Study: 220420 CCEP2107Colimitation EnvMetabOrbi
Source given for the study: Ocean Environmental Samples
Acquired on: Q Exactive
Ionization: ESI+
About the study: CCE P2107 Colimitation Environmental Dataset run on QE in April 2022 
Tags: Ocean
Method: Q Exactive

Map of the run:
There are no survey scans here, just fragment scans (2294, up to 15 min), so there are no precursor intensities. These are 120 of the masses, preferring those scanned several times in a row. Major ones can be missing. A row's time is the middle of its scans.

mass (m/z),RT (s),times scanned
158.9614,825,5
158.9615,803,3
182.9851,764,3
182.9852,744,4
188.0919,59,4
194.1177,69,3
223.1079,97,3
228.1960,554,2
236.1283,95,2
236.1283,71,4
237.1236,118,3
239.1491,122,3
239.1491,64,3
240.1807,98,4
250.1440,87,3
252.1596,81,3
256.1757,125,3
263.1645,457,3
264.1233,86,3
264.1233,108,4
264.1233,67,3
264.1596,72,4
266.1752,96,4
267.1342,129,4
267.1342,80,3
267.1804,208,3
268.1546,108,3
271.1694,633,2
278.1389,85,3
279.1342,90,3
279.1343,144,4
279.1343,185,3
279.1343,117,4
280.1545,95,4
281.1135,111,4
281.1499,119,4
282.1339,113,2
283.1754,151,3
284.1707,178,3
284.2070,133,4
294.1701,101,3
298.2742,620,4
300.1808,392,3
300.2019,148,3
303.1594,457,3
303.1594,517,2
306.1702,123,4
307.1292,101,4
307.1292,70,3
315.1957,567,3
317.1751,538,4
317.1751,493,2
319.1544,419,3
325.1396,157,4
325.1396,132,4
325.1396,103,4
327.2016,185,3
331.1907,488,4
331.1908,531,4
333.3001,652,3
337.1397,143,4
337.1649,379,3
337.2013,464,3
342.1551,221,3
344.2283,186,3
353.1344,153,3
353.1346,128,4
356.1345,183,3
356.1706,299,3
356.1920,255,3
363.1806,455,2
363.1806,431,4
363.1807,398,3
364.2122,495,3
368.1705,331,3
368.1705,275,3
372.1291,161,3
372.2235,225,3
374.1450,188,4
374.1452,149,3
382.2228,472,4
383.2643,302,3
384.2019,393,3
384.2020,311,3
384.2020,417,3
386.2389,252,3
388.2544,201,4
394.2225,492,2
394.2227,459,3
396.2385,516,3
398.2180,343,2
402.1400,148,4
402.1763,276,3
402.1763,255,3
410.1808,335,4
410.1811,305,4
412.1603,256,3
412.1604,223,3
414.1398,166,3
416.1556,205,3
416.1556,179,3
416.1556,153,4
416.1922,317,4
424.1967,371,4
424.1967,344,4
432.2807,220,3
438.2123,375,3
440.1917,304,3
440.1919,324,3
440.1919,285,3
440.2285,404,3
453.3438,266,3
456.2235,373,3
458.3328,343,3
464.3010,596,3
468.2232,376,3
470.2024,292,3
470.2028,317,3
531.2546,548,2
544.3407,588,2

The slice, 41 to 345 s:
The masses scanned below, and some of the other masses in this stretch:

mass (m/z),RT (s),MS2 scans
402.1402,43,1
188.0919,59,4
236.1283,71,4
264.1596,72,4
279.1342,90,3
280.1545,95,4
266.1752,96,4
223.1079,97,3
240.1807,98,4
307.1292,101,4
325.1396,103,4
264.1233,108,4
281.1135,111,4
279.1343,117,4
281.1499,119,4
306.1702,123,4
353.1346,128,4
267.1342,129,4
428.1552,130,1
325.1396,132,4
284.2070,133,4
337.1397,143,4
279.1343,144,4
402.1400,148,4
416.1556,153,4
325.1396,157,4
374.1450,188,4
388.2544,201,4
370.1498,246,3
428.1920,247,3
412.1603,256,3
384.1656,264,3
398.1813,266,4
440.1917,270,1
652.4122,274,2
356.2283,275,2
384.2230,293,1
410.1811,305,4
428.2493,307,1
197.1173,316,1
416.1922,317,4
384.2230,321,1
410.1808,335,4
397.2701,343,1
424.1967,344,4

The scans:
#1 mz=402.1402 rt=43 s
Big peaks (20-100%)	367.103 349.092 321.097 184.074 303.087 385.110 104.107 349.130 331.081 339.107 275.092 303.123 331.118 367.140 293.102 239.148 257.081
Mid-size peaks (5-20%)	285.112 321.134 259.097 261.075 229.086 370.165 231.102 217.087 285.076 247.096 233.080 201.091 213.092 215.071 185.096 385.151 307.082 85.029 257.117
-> Mass differences fit H2O + NH3 to 367.103. Tentative formulas, best first: C17H24NO10+ 0.66. Under C17H24NO10+: assigned product ions: 367.103 C17H19O9+, 349.092 C17H17O8+, 339.107 C16H19O8+, 331.081 C17H15O7+, 321.097 C16H17O7+, 307.082 C15H15O7+, 303.087 C16H15O6+, 293.102 C15H17O6+, 285.076 C16H13O5+, 275.092 C15H15O5+, 261.075 C14H13O5+, 259.097 C15H15O4+, 257.117 C16H17O3+, 257.081 C15H13O4+, 247.096 C14H15O4+, 233.080 C13H13O4+, 231.102 C14H15O3+, 229.086 C14H13O3+, 217.087 C13H13O3+, 215.071 C13H11O3+, 213.092 C14H13O2+, 201.091 C13H13O2+, 185.096 C13H13O+, 85.029 C4H5O2+. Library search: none.

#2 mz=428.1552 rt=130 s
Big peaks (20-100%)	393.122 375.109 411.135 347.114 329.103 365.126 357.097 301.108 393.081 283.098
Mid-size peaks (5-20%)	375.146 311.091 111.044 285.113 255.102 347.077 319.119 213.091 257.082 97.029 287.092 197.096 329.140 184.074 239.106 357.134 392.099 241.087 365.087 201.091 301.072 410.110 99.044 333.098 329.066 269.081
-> Ion formula probably C19H26NO10+. The call may need more than this one scan. (p = 0.64).
Peak formulas, by exact mass: 375.109 C19H19O8+; 365.087 C17H17O9+; 357.097 C19H17O7+; 347.114 C18H19O7+; 347.077 C17H15O8+; 333.098 C17H17O7+; 329.103 C18H17O6+; 329.066 C17H13O7+; 311.091 C18H15O5+; 301.108 C17H17O5+; 301.072 C16H13O6+; 287.092 C16H15O5+; 285.113 C17H17O4+; 283.098 C17H15O4+; 269.081 C16H13O4+; 255.102 C16H15O3+; 239.106 C16H15O2+; 213.091 C14H13O2+; 201.091 C13H13O2+; 197.096 C14H13O+; 111.044 C6H7O2+; 99.044 C5H7O2+; 97.029 C5H5O2+

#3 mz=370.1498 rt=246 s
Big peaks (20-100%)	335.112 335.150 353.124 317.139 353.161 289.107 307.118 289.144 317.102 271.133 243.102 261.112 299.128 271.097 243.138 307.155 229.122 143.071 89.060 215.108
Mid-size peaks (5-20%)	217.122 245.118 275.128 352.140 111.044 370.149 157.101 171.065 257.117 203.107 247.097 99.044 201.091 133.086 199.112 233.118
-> C17H24NO8+; most likely C17H20O8 as [M+NH4]+. No structure assigned. (p = 0.87).
Peak formulas, by exact mass: 370.149 precursor; 353.124 C17H21O8+; 352.140 C17H22NO7+; 335.112 C17H19O7+; 317.102 C17H17O6+; 307.118 C16H19O6+; 289.107 C16H17O5+; 275.128 C16H19O4+; 271.097 C16H15O4+; 261.112 C15H17O4+; 257.117 C16H17O3+; 247.097 C14H15O4+; 245.118 C15H17O3+; 243.138 C16H19O2+; 243.102 C15H15O3+; 233.118 C14H17O3+; 229.122 C15H17O2+; 217.122 C14H17O2+; 215.108 C14H15O2+; 203.107 C13H15O2+; 201.091 C13H13O2+; 199.112 C14H15O+; 171.065 C8H11O4+; 157.101 C12H13+; 143.071 C7H11O3+; 133.086 C6H13O3+; 111.044 C6H7O2+; 99.044 C5H7O2+; 89.060 C4H9O2+

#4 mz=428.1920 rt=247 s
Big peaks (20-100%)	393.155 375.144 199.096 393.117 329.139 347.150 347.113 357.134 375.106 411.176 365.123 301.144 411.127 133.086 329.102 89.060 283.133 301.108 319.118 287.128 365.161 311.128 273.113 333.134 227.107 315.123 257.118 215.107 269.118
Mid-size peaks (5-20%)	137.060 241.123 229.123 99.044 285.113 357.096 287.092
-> [M+NH4]+ of C20H26O9; a weak lead is Bruceine D, CC1=CC(=O)C(O)C2(C)C1CC1OC(=O)C(O)C3(O)C4(C)OCC13C2C(O)C4O or something close to it. (p = 0.53).
Structure candidates for C20H26O9 [M+NH4]+, most likely first: Bruceine D, CC1=CC(=O)C(O)C2(C)C1CC1OC(=O)C(O)C3(O)C4(C)OCC13C2C(O)C4O 10%; other 90%
Peak formulas, by exact mass: 393.155 C20H25O8+; 375.144 C20H23O7+; 365.161 C19H25O7+; 365.123 C18H21O8+; 357.134 C20H21O6+; 347.150 C19H23O6+; 347.113 C18H19O7+; 333.134 C18H21O6+; 329.139 C19H21O5+; 329.102 C18H17O6+; 319.118 C17H19O6+; 315.123 C18H19O5+; 311.128 C19H19O4+; 301.144 C18H21O4+; 301.108 C17H17O5+; 287.128 C17H19O4+; 285.113 C17H17O4+; 283.133 C18H19O3+; 269.118 C17H17O3+; 229.123 C15H17O2+; 227.107 C15H15O2+; 215.107 C14H15O2+; 199.096 C10H15O4+; 137.060 C8H9O2+; 133.086 C6H13O3+; 99.044 C5H7O2+; 89.060 C4H9O2+

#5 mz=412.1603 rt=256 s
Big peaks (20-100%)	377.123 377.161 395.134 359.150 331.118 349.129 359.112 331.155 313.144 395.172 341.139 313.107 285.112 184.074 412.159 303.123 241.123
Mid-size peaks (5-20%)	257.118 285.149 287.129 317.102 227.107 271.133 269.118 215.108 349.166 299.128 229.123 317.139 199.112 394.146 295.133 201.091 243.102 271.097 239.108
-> Mass differences fit NH3 to 395.134, H2O + NH3 to 377.123. No formula scored well. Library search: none.

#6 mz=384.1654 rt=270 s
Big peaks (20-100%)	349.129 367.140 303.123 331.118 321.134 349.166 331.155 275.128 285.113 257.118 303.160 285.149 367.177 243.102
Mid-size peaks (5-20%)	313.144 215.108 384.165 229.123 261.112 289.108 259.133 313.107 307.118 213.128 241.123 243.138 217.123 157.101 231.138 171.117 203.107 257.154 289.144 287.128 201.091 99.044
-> Composition C18H26NO8+; not identified further. (p = 1.00).
Peak formulas, by exact mass: 384.165 precursor; 367.140 C18H23O8+; 349.129 C18H21O7+; 331.118 C18H19O6+; 321.134 C17H21O6+; 313.107 C18H17O5+; 307.118 C16H19O6+; 303.123 C17H19O5+; 289.144 C17H21O4+; 289.108 C16H17O5+; 287.128 C17H19O4+; 285.113 C17H17O4+; 275.128 C16H19O4+; 261.112 C15H17O4+; 259.133 C16H19O3+; 257.154 C17H21O2+; 257.118 C16H17O3+; 243.138 C16H19O2+; 243.102 C15H15O3+; 241.123 C16H17O2+; 231.138 C15H19O2+; 229.123 C15H17O2+; 217.123 C14H17O2+; 215.108 C14H15O2+; 213.128 C15H17O+; 203.107 C13H15O2+; 201.091 C13H13O2+; 171.117 C13H15+; 157.101 C12H13+; 99.044 C5H7O2+

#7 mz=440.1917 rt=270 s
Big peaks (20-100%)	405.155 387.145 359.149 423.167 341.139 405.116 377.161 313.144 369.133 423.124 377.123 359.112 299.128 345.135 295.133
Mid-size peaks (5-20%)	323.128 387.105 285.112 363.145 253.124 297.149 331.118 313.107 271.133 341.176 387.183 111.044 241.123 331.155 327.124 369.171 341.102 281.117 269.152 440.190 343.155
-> C21H30NO9+; most likely C21H26O9 as [M+NH4]+. No structure assigned. (p = 0.95).
Peak formulas, by exact mass: 440.190 precursor; 405.155 C21H25O8+; 387.145 C21H23O7+; 377.161 C20H25O7+; 377.123 C19H21O8+; 369.133 C21H21O6+; 363.145 C19H23O7+; 359.149 C20H23O6+; 345.135 C19H21O6+; 343.155 C20H23O5+; 341.139 C20H21O5+; 341.102 C19H17O6+; 331.155 C19H23O5+; 331.118 C18H19O6+; 327.124 C19H19O5+; 323.128 C20H19O4+; 313.144 C19H21O4+; 313.107 C18H17O5+; 299.128 C18H19O4+; 297.149 C19H21O3+; 295.133 C19H19O3+; 281.117 C18H17O3+; 271.133 C17H19O3+; 241.123 C16H17O2+; 111.044 C6H7O2+

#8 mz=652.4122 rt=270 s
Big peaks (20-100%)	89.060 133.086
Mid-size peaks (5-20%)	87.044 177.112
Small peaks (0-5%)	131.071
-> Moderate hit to HO-PEG14-OH, O(CCO)CCOCCOCCOCCOCCOCCOCCOCCOCCOCCOCCOCCOCCO; C28H58O15 as [M+NH4]+. The formula is firmer than the structure.
Peak formulas, by exact mass: 177.112 C8H17O4+; 133.086 C6H13O3+; 131.071 C6H11O3+; 89.060 C4H9O2+; 87.044 C4H7O2+

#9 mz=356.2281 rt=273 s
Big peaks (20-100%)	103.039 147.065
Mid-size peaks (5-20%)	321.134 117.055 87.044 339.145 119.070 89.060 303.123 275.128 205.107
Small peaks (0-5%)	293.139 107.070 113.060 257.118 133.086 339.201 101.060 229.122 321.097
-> C15H34NO8+; most likely C15H30O8 as [M+NH4]+. No structure assigned. (p = 0.98).
Peak formulas, by exact mass: 147.065 C6H11O4+; 119.070 C5H11O3+; 117.055 C5H9O3+; 113.060 C6H9O2+; 107.070 C4H11O3+; 103.039 C4H7O3+; 89.060 C4H9O2+; 87.044 C4H7O2+

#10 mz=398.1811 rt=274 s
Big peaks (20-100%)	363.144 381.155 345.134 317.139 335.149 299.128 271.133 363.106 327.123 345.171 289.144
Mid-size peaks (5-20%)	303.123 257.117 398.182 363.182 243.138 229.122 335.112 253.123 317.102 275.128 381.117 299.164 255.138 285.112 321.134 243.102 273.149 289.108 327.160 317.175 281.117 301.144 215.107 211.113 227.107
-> C19H28NO8+; most likely C19H24O8 as [M+NH4]+. No structure assigned. (p = 0.98).
Peak formulas, by exact mass: 398.182 precursor; 381.155 C19H25O8+; 363.144 C19H23O7+; 345.134 C19H21O6+; 335.149 C18H23O6+; 335.112 C17H19O7+; 327.123 C19H19O5+; 321.134 C17H21O6+; 317.139 C18H21O5+; 317.102 C17H17O6+; 303.123 C17H19O5+; 301.144 C18H21O4+; 299.128 C18H19O4+; 289.144 C17H21O4+; 289.108 C16H17O5+; 285.112 C17H17O4+; 281.117 C18H17O3+; 275.128 C16H19O4+; 273.149 C17H21O3+; 271.133 C17H19O3+; 257.117 C16H17O3+; 255.138 C17H19O2+; 253.123 C17H17O2+; 243.138 C16H19O2+; 229.122 C15H17O2+; 215.107 C14H15O2+; 211.113 C15H15O+

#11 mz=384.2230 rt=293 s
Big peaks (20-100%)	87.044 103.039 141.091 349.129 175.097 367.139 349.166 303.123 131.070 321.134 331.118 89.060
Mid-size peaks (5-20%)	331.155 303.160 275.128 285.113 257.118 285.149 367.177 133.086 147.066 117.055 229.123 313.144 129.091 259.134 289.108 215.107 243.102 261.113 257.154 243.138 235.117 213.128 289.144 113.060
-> C16H34NO9+; most likely C16H30O9 as [M+NH4]+. No structure assigned. (p = 0.91).
Peak formulas, by exact mass: 235.117 C10H19O6+; 175.097 C8H15O4+; 147.066 C6H11O4+; 141.091 C8H13O2+; 133.086 C6H13O3+; 131.070 C6H11O3+; 129.091 C7H13O2+; 117.055 C5H9O3+; 113.060 C6H9O2+; 103.039 C4H7O3+; 89.060 C4H9O2+; 87.044 C4H7O2+

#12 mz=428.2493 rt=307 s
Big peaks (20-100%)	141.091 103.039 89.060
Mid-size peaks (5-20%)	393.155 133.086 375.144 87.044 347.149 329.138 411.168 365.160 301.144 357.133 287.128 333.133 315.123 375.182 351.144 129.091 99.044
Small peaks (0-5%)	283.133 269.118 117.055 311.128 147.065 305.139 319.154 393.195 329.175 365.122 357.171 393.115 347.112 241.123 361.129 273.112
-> C18H38NO10+; most likely C18H34O10 as [M+NH4]+. No structure assigned. (p = 0.88).
Peak formulas, by exact mass: 147.065 C6H11O4+; 141.091 C8H13O2+; 133.086 C6H13O3+; 129.091 C7H13O2+; 117.055 C5H9O3+; 103.039 C4H7O3+; 99.044 C5H7O2+; 89.060 C4H9O2+; 87.044 C4H7O2+

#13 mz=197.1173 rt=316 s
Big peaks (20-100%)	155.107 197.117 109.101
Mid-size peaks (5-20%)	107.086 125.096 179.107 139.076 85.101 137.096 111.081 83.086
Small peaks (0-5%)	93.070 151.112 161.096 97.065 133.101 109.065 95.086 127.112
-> Composition C11H17O3+; not identified further. (p = 1.00).
Peak formulas, by exact mass: 197.117 precursor; 179.107 C11H15O2+; 161.096 C11H13O+; 155.107 C9H15O2+; 151.112 C10H15O+; 139.076 C8H11O2+; 137.096 C9H13O+; 125.096 C8H13O+; 111.081 C7H11O+; 109.101 C8H13+; 107.086 C8H11+; 97.065 C6H9O+; 93.070 C7H9+; 85.101 C6H13+; 83.086 C6H11+

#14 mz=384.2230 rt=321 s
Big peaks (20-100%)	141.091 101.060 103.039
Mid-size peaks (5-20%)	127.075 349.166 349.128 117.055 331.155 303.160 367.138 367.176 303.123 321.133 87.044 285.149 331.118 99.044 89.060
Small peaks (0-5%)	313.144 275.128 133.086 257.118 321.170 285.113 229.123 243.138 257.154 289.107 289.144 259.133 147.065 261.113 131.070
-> C16H34NO9+; most likely C16H30O9 as [M+NH4]+. No structure assigned. (p = 0.93).
Structure candidates for C16H30O9 [M+NH4]+, most likely first: CC(C)(C)OC(=O)COCCOCCOCCOCCOCC(=O)O 10%; other 90%
Peak formulas, by exact mass: 141.091 C8H13O2+; 133.086 C6H13O3+; 127.075 C7H11O2+; 117.055 C5H9O3+; 103.039 C4H7O3+; 101.060 C5H9O2+; 99.044 C5H7O2+; 89.060 C4H9O2+; 87.044 C4H7O2+

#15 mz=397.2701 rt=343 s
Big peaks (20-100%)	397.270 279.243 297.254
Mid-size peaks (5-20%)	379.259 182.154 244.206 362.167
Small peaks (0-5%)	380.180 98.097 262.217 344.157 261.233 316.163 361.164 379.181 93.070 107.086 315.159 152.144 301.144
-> C21H37N2O5+; most likely C21H36N2O5 as [M+H]+. No structure assigned. (p = 0.85).
Peak formulas, by exact mass: 397.270 precursor; 379.259 C21H35N2O4+; 297.254 C17H33N2O2+; 279.243 C17H31N2O+; 262.217 C17H28NO+; 261.233 C17H29N2+; 244.206 C17H26N+; 182.154 C11H20NO+; 98.097 C6H12N+

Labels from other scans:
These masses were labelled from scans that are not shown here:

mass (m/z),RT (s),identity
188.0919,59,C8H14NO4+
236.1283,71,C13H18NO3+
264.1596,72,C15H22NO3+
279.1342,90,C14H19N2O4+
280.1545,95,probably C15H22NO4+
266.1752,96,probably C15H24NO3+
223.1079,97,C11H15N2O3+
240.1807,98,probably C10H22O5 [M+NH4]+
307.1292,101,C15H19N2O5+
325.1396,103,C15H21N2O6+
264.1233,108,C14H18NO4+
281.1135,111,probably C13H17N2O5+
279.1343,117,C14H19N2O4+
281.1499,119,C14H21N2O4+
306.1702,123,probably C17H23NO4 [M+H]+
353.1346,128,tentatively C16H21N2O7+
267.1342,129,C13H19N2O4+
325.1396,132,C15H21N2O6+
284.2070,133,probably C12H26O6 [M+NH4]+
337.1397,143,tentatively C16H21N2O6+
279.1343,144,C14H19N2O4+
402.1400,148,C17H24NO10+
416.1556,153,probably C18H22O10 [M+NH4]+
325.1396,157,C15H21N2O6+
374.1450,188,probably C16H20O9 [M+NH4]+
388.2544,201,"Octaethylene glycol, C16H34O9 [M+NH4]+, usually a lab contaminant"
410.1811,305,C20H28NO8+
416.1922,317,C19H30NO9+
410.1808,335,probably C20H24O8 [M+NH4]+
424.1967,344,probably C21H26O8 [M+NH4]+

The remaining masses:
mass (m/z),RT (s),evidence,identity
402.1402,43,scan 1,no label
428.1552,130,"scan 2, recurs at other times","tentatively C19H26NO10+ (perhaps background, or a peak's tail)"
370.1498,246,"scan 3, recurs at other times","probably C17H20O8 [M+NH4]+ (perhaps background, or a peak's tail)"
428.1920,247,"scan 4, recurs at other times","tentatively Bruceine D or an isomer, C20H26O9 [M+NH4]+ (perhaps background, or a peak's tail)"
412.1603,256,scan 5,no label
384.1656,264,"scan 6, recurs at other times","C18H26NO8+ (perhaps background, or a peak's tail)"
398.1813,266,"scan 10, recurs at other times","probably C19H24O8 [M+NH4]+ (perhaps background, or a peak's tail)"
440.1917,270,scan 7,probably C21H26O9 [M+NH4]+
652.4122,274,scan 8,"tentatively HO-PEG14-OH or an isomer, C28H58O15 [M+NH4]+, usually a lab contaminant"
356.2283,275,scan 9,probably C15H30O8 [M+NH4]+
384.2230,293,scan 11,"probably C16H30O9 [M+NH4]+, in a PEG-type series, so probably a contaminant"
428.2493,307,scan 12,"probably C18H34O10 [M+NH4]+, in a PEG-type series, so probably a contaminant"
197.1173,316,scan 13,C11H17O3+
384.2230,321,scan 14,"probably C16H30O9 [M+NH4]+, in a PEG-type series, so probably a contaminant"
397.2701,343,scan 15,probably C21H36N2O5 [M+H]+